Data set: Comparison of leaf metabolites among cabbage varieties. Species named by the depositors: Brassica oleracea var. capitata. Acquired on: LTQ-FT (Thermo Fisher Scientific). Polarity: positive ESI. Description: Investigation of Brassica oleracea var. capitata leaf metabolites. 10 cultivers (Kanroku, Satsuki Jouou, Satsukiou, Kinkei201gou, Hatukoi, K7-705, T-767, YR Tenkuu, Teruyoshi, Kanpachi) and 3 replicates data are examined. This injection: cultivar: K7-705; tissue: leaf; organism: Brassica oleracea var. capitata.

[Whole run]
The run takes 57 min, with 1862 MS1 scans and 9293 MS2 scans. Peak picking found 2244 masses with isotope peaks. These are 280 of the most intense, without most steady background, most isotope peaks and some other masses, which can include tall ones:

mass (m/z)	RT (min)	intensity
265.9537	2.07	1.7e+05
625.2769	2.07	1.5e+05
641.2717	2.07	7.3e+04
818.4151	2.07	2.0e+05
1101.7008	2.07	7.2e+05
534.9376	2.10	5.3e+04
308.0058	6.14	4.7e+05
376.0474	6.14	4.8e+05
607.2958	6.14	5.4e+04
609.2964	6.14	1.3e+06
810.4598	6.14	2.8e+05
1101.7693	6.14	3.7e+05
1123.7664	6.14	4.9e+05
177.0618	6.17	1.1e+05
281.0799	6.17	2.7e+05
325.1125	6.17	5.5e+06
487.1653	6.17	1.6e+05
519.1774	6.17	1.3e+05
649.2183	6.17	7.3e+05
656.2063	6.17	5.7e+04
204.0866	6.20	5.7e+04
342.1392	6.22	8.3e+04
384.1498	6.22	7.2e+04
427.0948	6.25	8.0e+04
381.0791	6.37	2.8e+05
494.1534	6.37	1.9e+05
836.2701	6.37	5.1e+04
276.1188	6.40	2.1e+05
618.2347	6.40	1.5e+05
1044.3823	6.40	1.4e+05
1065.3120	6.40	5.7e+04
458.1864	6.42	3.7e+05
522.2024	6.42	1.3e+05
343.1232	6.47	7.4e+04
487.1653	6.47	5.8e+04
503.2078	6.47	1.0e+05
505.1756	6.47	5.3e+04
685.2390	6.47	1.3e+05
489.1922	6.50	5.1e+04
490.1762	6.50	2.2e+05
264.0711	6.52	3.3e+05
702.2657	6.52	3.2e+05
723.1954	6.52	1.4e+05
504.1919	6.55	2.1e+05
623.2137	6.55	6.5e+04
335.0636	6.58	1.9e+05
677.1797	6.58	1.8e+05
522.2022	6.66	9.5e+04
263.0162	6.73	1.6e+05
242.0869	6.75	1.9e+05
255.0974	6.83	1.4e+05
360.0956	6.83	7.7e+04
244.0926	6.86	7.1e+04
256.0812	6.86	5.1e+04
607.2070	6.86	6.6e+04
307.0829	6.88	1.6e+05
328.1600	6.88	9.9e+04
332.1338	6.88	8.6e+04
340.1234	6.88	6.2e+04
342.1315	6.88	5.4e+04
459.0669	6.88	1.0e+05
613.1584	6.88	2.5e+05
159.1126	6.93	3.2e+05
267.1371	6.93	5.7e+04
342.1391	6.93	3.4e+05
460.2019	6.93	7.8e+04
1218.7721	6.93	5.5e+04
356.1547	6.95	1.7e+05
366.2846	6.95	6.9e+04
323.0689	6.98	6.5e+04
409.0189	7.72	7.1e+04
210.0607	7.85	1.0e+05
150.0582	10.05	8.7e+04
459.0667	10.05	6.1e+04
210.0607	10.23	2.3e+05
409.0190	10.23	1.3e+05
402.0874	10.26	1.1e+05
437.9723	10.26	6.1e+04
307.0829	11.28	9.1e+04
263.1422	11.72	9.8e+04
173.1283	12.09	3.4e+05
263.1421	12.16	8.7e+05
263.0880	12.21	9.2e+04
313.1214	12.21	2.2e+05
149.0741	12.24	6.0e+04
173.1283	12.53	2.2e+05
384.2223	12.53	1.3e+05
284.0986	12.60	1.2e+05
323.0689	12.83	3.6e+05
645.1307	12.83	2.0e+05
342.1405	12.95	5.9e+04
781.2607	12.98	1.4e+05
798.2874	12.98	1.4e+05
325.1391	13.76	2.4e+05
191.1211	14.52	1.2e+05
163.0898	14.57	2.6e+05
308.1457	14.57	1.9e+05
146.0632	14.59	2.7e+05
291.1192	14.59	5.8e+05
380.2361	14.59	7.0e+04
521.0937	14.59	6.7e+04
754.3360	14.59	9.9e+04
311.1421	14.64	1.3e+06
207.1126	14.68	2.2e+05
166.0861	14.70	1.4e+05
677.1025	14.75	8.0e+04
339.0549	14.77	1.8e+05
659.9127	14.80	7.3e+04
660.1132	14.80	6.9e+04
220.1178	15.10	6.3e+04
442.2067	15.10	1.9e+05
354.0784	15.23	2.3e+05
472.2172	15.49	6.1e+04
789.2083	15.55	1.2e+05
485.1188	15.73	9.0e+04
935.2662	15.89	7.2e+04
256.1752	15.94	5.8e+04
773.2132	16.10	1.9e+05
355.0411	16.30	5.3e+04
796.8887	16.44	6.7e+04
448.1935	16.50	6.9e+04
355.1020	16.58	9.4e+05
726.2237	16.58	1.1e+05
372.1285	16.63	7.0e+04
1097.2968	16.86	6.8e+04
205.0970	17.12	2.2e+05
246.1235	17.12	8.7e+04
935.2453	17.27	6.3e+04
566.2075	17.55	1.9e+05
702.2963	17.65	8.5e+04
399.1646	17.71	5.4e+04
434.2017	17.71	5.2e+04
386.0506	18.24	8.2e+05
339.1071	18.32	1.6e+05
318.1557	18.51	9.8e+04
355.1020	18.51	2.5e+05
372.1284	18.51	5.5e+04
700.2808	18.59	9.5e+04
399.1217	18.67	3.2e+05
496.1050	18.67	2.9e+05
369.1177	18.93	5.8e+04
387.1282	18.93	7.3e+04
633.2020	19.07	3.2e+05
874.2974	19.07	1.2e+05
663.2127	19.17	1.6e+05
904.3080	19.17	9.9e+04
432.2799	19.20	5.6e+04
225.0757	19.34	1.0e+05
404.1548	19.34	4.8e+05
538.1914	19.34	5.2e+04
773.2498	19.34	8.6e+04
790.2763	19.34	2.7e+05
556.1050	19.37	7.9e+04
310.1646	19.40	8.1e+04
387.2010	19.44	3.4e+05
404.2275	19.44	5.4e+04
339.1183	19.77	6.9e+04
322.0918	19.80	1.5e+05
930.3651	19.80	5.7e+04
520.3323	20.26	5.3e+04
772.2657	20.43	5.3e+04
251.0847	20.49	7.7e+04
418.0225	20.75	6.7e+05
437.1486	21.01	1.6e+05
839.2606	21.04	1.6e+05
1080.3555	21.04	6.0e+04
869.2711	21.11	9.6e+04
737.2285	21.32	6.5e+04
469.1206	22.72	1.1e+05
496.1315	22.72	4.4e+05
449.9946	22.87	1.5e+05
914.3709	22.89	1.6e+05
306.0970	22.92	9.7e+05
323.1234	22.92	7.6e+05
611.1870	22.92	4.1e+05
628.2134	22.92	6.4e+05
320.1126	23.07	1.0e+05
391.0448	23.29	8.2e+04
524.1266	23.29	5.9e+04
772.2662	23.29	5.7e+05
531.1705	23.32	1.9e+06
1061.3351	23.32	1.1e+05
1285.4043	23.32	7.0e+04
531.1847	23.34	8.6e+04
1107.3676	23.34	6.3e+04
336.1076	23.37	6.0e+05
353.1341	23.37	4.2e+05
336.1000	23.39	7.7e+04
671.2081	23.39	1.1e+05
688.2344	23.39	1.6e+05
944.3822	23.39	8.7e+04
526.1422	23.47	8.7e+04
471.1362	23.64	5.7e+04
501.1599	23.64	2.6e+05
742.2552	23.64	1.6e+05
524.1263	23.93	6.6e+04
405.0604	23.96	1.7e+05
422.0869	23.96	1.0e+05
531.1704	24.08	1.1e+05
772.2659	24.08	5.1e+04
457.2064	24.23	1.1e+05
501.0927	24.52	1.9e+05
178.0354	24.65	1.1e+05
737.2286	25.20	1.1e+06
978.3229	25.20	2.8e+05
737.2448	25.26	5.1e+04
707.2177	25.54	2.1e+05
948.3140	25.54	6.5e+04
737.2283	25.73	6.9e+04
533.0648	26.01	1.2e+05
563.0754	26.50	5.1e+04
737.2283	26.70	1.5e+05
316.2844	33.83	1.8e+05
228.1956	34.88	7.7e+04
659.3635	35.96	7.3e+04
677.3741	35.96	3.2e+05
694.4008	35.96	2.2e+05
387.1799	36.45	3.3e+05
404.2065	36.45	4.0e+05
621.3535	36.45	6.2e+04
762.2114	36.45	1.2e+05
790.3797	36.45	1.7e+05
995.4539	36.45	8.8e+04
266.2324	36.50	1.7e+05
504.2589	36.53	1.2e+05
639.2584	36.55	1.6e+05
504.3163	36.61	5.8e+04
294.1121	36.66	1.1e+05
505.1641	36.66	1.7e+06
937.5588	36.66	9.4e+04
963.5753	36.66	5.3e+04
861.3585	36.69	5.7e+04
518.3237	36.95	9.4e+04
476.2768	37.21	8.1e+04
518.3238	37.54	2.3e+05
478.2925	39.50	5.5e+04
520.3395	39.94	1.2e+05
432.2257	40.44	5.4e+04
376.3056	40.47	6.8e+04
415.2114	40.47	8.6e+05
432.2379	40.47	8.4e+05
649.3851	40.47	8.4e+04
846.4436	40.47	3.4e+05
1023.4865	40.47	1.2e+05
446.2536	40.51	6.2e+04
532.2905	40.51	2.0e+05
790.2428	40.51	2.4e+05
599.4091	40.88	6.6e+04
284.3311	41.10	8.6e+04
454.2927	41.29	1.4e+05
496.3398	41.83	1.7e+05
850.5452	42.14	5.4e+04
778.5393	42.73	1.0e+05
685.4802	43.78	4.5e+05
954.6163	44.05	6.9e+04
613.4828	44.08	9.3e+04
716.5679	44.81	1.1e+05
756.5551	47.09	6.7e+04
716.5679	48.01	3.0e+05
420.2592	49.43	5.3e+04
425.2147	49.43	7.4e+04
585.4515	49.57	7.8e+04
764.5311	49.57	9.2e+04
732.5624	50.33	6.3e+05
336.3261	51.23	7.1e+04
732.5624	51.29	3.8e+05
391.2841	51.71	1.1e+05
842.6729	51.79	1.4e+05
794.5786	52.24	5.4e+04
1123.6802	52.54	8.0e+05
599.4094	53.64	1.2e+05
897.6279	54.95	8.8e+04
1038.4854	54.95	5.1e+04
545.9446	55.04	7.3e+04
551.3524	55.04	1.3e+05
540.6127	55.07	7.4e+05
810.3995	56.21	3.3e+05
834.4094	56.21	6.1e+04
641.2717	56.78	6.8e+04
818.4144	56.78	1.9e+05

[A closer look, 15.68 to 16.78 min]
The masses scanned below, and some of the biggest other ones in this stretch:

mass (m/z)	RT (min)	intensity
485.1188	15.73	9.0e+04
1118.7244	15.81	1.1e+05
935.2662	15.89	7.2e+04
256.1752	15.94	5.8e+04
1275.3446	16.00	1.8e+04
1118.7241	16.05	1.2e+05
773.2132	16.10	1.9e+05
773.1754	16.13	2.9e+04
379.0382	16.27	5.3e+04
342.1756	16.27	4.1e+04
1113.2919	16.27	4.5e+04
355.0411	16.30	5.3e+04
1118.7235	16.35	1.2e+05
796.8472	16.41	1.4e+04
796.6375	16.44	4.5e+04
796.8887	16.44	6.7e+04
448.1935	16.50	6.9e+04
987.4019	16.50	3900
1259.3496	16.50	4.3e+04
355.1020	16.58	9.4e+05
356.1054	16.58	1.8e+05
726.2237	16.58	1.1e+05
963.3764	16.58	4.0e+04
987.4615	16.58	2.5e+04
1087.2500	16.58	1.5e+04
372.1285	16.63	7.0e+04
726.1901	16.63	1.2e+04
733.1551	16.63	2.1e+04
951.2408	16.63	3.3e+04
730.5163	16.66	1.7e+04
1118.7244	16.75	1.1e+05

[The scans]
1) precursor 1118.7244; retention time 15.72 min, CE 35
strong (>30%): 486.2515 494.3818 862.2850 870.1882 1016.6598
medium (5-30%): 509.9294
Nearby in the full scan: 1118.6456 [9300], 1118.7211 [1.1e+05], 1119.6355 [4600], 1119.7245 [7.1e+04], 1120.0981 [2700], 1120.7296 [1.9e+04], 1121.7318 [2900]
Ion formula probably C60H96N9O11+. Another ion of the same compound would help confirm this. (p = 0.73)

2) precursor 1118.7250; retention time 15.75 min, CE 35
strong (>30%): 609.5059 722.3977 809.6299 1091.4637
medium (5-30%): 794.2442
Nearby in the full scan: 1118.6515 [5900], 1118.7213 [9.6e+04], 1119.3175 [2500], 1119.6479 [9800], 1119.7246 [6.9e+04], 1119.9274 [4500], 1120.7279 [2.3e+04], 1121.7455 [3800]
Ion formula probably C60H96N9O11+. Another ion of the same compound would help confirm this. Some main peaks are unassigned, so the spectrum may be mixed.

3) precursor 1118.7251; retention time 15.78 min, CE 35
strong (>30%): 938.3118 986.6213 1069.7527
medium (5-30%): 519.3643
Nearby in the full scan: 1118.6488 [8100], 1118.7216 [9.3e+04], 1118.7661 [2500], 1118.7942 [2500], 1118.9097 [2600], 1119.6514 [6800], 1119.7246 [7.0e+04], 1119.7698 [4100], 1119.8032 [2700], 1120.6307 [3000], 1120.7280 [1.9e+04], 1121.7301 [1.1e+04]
Ion formula probably C60H96N9O11+. Another ion of the same compound would help confirm this. Some main peaks are unassigned, so the spectrum may be mixed.

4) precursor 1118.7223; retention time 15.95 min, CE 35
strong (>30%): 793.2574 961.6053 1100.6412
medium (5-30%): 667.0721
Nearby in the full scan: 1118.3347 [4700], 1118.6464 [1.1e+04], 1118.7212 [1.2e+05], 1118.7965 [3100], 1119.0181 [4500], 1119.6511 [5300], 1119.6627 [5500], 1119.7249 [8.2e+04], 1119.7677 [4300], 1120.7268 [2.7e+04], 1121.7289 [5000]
Ion formula probably C60H96N9O11+. Another ion of the same compound would help confirm this. Some main peaks are unassigned, so the spectrum may be mixed.

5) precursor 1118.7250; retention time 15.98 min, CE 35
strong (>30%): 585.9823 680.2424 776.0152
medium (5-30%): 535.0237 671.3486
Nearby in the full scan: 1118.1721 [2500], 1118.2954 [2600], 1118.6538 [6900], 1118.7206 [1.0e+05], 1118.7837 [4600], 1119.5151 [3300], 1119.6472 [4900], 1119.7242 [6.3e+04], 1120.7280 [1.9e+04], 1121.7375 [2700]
Ion formula probably C60H96N9O11+. Another ion of the same compound would help confirm this. Some main peaks are unassigned, so the spectrum may be mixed.

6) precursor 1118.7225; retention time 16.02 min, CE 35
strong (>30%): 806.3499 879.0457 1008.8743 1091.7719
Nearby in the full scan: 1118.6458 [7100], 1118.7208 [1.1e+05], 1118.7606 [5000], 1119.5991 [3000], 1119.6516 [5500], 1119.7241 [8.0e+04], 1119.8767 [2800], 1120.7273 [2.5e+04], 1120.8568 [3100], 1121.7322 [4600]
Ion formula probably C60H96N9O11+. Another ion of the same compound would help confirm this. Some main peaks are unassigned, so the spectrum may be mixed.

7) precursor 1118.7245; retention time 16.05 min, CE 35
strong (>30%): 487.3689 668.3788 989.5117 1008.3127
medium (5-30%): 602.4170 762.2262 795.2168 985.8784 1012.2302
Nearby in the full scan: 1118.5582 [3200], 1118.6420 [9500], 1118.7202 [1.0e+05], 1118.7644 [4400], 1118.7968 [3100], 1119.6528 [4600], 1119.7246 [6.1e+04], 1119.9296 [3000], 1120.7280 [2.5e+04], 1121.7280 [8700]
Ion formula probably C60H96N9O11+. Another ion of the same compound would help confirm this. Some main peaks are unassigned, so the spectrum may be mixed.

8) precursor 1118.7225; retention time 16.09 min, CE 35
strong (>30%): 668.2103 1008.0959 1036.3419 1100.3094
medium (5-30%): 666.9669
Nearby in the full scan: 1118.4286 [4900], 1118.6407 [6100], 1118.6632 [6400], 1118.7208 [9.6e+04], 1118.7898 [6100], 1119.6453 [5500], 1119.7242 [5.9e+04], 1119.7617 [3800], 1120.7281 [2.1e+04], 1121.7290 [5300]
Ion formula probably C60H96N9O11+. Another ion of the same compound would help confirm this. Some main peaks are unassigned, so the spectrum may be mixed.

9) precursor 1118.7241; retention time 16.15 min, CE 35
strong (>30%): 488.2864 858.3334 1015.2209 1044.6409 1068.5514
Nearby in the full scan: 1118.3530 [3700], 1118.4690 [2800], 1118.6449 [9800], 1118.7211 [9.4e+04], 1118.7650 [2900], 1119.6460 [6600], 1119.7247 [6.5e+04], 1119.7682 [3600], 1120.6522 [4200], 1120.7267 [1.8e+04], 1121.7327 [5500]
Ion formula probably C60H96N9O11+. Another ion of the same compound would help confirm this. Some main peaks are unassigned, so the spectrum may be mixed.

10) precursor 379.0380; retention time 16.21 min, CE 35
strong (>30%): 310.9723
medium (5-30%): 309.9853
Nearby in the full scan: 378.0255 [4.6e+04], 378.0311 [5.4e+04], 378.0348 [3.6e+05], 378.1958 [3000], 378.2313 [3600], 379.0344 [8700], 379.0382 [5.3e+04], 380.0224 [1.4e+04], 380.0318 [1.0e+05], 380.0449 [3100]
Reads as inorganic or metal-containing ion. A better scan would help confirm this. (p = 0.78)

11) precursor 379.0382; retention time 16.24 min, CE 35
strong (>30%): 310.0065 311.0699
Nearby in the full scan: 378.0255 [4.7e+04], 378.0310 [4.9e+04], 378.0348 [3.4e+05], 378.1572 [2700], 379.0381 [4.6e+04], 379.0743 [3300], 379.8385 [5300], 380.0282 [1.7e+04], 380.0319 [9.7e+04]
Reads as inorganic or metal-containing ion. A better scan would help confirm this. (p = 0.78)

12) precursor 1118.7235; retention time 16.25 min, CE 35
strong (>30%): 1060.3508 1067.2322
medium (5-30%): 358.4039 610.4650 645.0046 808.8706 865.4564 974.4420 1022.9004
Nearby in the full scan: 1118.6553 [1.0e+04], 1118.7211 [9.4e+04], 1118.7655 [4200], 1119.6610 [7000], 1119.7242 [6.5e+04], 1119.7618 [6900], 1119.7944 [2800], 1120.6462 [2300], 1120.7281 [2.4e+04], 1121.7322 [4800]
Ion formula probably C60H96N9O11+. Another ion of the same compound would help confirm this. Some main peaks are unassigned, so the spectrum may be mixed.

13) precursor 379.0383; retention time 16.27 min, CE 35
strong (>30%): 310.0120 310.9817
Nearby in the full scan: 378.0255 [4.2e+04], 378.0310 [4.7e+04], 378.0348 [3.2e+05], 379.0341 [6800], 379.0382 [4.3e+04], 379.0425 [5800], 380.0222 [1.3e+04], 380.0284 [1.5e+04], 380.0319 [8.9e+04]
Reads as inorganic or metal-containing ion. A better scan would help confirm this. (p = 0.78)

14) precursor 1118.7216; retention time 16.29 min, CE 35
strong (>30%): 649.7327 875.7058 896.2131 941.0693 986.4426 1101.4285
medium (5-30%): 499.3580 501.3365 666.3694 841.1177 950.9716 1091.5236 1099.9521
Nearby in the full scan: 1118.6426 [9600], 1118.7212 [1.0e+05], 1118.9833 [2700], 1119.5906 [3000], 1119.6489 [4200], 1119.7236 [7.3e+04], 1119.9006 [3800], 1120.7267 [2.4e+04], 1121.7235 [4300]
Ion formula probably C60H96N9O11+. Another ion of the same compound would help confirm this. Some main peaks are unassigned, so the spectrum may be mixed.

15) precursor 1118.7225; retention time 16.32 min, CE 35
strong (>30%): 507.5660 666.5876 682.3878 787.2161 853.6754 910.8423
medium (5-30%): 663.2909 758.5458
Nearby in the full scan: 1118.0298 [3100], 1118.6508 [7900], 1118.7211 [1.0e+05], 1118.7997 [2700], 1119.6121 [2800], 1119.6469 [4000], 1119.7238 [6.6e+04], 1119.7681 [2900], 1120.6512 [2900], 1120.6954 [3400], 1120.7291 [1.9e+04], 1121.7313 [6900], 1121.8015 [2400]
Ion formula probably C60H96N9O11+. Another ion of the same compound would help confirm this.

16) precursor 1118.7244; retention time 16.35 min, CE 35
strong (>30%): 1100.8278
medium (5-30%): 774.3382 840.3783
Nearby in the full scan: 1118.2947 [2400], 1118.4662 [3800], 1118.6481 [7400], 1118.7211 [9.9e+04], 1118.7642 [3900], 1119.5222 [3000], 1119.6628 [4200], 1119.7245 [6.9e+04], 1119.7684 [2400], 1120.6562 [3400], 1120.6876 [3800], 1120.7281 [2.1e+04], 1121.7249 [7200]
Ion formula probably C60H96N9O11+. Another ion of the same compound would help confirm this. Some main peaks are unassigned, so the spectrum may be mixed.

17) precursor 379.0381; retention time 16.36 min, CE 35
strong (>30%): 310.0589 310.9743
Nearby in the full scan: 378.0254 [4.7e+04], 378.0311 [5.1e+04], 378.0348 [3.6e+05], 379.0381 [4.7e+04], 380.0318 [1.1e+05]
Reads as inorganic or metal-containing ion. A better scan would help confirm this. (p = 0.78)

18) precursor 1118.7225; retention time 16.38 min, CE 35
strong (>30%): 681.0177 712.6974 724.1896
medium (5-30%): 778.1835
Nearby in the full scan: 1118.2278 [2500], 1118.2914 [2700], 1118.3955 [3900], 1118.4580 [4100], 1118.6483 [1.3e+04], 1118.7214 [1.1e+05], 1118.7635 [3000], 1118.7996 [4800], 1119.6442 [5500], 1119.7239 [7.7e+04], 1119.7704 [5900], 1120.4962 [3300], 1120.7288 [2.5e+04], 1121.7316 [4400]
Ion formula probably C60H96N9O11+. Another ion of the same compound would help confirm this. Some main peaks are unassigned, so the spectrum may be mixed.

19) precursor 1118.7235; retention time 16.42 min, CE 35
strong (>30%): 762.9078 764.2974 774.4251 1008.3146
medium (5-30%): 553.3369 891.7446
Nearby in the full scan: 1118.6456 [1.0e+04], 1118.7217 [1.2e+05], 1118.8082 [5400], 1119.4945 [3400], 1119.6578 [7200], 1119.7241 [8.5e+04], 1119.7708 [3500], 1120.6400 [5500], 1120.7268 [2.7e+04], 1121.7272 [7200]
Ion formula probably C60H96N9O11+. Another ion of the same compound would help confirm this. Some main peaks are unassigned, so the spectrum may be mixed.

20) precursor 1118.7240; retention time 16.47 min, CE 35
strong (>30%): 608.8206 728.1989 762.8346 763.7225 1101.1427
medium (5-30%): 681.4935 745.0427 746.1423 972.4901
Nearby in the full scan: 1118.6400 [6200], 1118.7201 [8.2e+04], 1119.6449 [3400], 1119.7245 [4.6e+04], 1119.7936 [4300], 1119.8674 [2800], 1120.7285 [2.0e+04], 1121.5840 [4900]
The ion is C60H96N9O11+. Another ion of the same compound would help confirm this. Some main peaks are unassigned, so the spectrum may be mixed.

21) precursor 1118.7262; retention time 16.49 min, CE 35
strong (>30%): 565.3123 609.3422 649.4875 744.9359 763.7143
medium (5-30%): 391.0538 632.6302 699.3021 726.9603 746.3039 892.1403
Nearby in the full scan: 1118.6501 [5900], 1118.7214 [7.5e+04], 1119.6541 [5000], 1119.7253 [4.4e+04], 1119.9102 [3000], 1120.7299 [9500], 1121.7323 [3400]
The ion is C60H96N9O11+. Another ion of the same compound would help confirm this.

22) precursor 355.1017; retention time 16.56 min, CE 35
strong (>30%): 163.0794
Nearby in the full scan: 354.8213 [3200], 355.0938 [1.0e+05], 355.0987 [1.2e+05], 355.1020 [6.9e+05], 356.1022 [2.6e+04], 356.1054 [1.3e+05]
The ion is C16H19O9+. A better scan would help confirm this. Some main peaks are unassigned, so the spectrum may be mixed.

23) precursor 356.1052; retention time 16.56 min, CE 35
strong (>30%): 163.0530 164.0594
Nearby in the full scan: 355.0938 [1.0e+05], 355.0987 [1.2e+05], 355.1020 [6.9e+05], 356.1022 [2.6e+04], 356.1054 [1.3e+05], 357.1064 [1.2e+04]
The ion is C16H19O9+. The selected precursor is its M+1 isotope peak.

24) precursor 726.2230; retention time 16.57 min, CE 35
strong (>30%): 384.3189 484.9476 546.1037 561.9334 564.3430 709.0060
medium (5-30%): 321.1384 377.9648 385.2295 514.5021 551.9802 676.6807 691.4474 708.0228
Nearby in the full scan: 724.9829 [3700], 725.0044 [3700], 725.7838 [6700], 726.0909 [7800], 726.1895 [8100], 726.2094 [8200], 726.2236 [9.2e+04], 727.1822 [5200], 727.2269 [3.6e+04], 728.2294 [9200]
Ion formula probably C32H40NO18+. Another ion of the same compound would help confirm this. Some main peaks are unassigned, so the spectrum may be mixed.

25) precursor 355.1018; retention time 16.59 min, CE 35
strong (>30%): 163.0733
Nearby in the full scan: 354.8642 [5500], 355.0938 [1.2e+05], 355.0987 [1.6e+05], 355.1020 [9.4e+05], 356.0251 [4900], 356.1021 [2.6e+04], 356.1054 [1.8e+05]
The ion is C16H19O9+. A better scan would help confirm this. Some main peaks are unassigned, so the spectrum may be mixed.

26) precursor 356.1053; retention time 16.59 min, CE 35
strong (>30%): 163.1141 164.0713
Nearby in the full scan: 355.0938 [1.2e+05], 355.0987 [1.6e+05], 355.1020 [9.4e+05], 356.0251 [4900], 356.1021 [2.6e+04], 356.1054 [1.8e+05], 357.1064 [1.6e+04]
The ion is C16H19O9+. The selected precursor is its M+1 isotope peak.

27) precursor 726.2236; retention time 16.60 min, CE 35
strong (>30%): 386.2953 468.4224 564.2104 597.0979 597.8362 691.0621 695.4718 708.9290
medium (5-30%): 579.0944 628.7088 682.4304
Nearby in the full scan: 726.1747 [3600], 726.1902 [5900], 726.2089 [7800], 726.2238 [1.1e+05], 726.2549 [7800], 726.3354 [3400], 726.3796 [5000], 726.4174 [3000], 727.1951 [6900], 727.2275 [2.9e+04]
The ion is C32H40NO18+. Another ion of the same compound would help confirm this. Some main peaks are unassigned, so the spectrum may be mixed.

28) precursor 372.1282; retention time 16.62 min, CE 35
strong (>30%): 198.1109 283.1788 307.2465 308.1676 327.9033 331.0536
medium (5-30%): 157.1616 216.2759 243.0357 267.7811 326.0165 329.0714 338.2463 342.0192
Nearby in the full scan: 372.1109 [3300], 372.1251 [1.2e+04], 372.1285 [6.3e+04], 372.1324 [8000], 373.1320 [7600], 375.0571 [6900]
The ion is C16H22NO9+. Another ion of the same compound would help confirm this. Some main peaks are unassigned, so the spectrum may be mixed.

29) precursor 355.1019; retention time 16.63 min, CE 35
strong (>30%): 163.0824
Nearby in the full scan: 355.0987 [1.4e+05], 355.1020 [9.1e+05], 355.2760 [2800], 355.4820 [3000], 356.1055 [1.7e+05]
The ion is C16H19O9+. A better scan would help confirm this.

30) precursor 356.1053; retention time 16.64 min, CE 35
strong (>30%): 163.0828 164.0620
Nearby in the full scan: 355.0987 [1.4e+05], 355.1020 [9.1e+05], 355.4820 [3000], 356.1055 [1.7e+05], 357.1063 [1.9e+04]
[M+H]+ of C16H18O9; probably Chlorogenic Acid, O=C(C=Cc1ccc(O)c(O)c1)OC1CC(O)(C(=O)O)CC(O)C1O or a near isomer. The selected precursor is its M+1 isotope peak. (p = 0.79)

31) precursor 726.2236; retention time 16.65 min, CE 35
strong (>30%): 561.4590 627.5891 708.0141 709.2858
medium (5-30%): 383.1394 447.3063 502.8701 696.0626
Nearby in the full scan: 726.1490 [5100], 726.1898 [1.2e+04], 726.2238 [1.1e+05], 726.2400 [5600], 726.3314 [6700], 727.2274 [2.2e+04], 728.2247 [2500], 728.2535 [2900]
The ion is C32H40NO18+. Another ion of the same compound would help confirm this. Some main peaks are unassigned, so the spectrum may be mixed.

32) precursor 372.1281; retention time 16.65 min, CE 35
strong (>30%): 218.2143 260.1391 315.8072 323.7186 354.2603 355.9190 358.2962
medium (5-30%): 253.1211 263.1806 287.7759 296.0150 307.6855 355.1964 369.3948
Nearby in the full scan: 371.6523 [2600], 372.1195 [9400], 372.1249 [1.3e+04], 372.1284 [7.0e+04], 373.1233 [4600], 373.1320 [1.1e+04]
The ion is C16H22NO9+. Another ion of the same compound would help confirm this. Some main peaks are unassigned, so the spectrum may be mixed.

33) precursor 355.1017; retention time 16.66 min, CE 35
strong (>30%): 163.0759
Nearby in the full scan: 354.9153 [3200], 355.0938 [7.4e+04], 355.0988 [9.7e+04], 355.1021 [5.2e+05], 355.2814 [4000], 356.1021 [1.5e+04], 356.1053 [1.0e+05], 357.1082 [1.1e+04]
[M+H]+ of C16H18O9; probably Chlorogenic Acid, O=C(C=Cc1ccc(O)c(O)c1)OC1CC(O)(C(=O)O)CC(O)C1O or a near isomer. A better scan would help confirm this. (p = 0.81).
Annotated peaks: m/z 163.0759 C10H11O2+ (C6H8O7 lost)
Candidates for C16H18O9 [M+H]+, with the chance of each: Chlorogenic Acid, O=C(C=Cc1ccc(O)c(O)c1)OC1CC(O)(C(=O)O)CC(O)C1O (0.43) | Cryptochlorogenic acid, O=C(C=Cc1ccc(O)c(O)c1)OC1C(O)CC(O)(C(=O)O)CC1O (0.10) | 1-Caffeoylquinic acid, O=C(C=Cc1ccc(O)c(O)c1)OC1(C(=O)O)CC(O)C(O)C(O)C1 (0.08) | O=C(C=Cc1ccc(O)c(O)c1)OC1CC(O)C(C(=O)O)C(O)C1O (0.03) | O=C(C=Cc1ccc(O)c(O)c1)OC(=O)C1(O)CC(O)C(O)C(O)C1 (0.03) | something else (0.33)

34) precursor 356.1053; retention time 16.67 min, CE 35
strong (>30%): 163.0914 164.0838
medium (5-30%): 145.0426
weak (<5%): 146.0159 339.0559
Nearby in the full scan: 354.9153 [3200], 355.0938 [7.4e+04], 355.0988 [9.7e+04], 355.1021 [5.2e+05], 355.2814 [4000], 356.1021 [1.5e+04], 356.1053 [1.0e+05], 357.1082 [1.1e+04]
[M+H]+ of C16H18O9; probably Chlorogenic Acid, O=C(C=Cc1ccc(O)c(O)c1)OC1CC(O)(C(=O)O)CC(O)C1O or a near isomer. The selected precursor is its M+1 isotope peak. (p = 0.78)

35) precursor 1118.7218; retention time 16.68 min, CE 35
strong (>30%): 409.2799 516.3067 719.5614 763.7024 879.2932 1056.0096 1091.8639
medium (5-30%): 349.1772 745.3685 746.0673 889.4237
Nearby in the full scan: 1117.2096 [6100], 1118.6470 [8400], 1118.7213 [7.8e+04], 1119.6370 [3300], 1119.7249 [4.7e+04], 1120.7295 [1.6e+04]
Ion formula probably C60H96N9O11+. Another ion of the same compound would help confirm this.

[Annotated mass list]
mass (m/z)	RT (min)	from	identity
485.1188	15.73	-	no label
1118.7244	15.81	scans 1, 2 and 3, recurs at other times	tentatively C60H96N9O11+ (perhaps background, or a peak's tail)
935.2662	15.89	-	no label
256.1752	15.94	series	probably a PEG-type polymer or detergent, one of a series 44.026 Da apart in neutral mass
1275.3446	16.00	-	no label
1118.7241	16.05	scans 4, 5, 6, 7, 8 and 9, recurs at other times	tentatively C60H96N9O11+ (the spectrum may be mixed) (perhaps background, or a peak's tail)
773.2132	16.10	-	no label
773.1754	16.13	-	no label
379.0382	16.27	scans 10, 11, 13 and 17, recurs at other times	probably an inorganic or metal-containing ion (perhaps background, or a peak's tail)
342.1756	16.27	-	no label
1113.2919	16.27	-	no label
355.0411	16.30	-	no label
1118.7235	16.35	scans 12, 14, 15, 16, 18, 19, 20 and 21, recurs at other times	tentatively C60H96N9O11+ (the spectrum may be mixed) (perhaps background, or a peak's tail)
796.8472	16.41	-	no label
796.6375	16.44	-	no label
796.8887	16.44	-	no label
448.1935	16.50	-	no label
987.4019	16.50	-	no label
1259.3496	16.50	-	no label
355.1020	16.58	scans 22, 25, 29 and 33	likely Chlorogenic Acid or an isomer, C16H18O9 [M+H]+
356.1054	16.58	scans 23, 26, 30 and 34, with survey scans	probably an isotope peak of 355.1020
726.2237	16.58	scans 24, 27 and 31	tentatively C32H40NO18+ (the spectrum may be mixed)
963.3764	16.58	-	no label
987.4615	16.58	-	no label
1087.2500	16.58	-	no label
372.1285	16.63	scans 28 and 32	probably C16H22NO9+ (the spectrum may be mixed)
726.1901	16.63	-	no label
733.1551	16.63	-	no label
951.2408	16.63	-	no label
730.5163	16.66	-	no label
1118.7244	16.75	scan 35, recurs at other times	tentatively C60H96N9O11+ (perhaps background, or a peak's tail)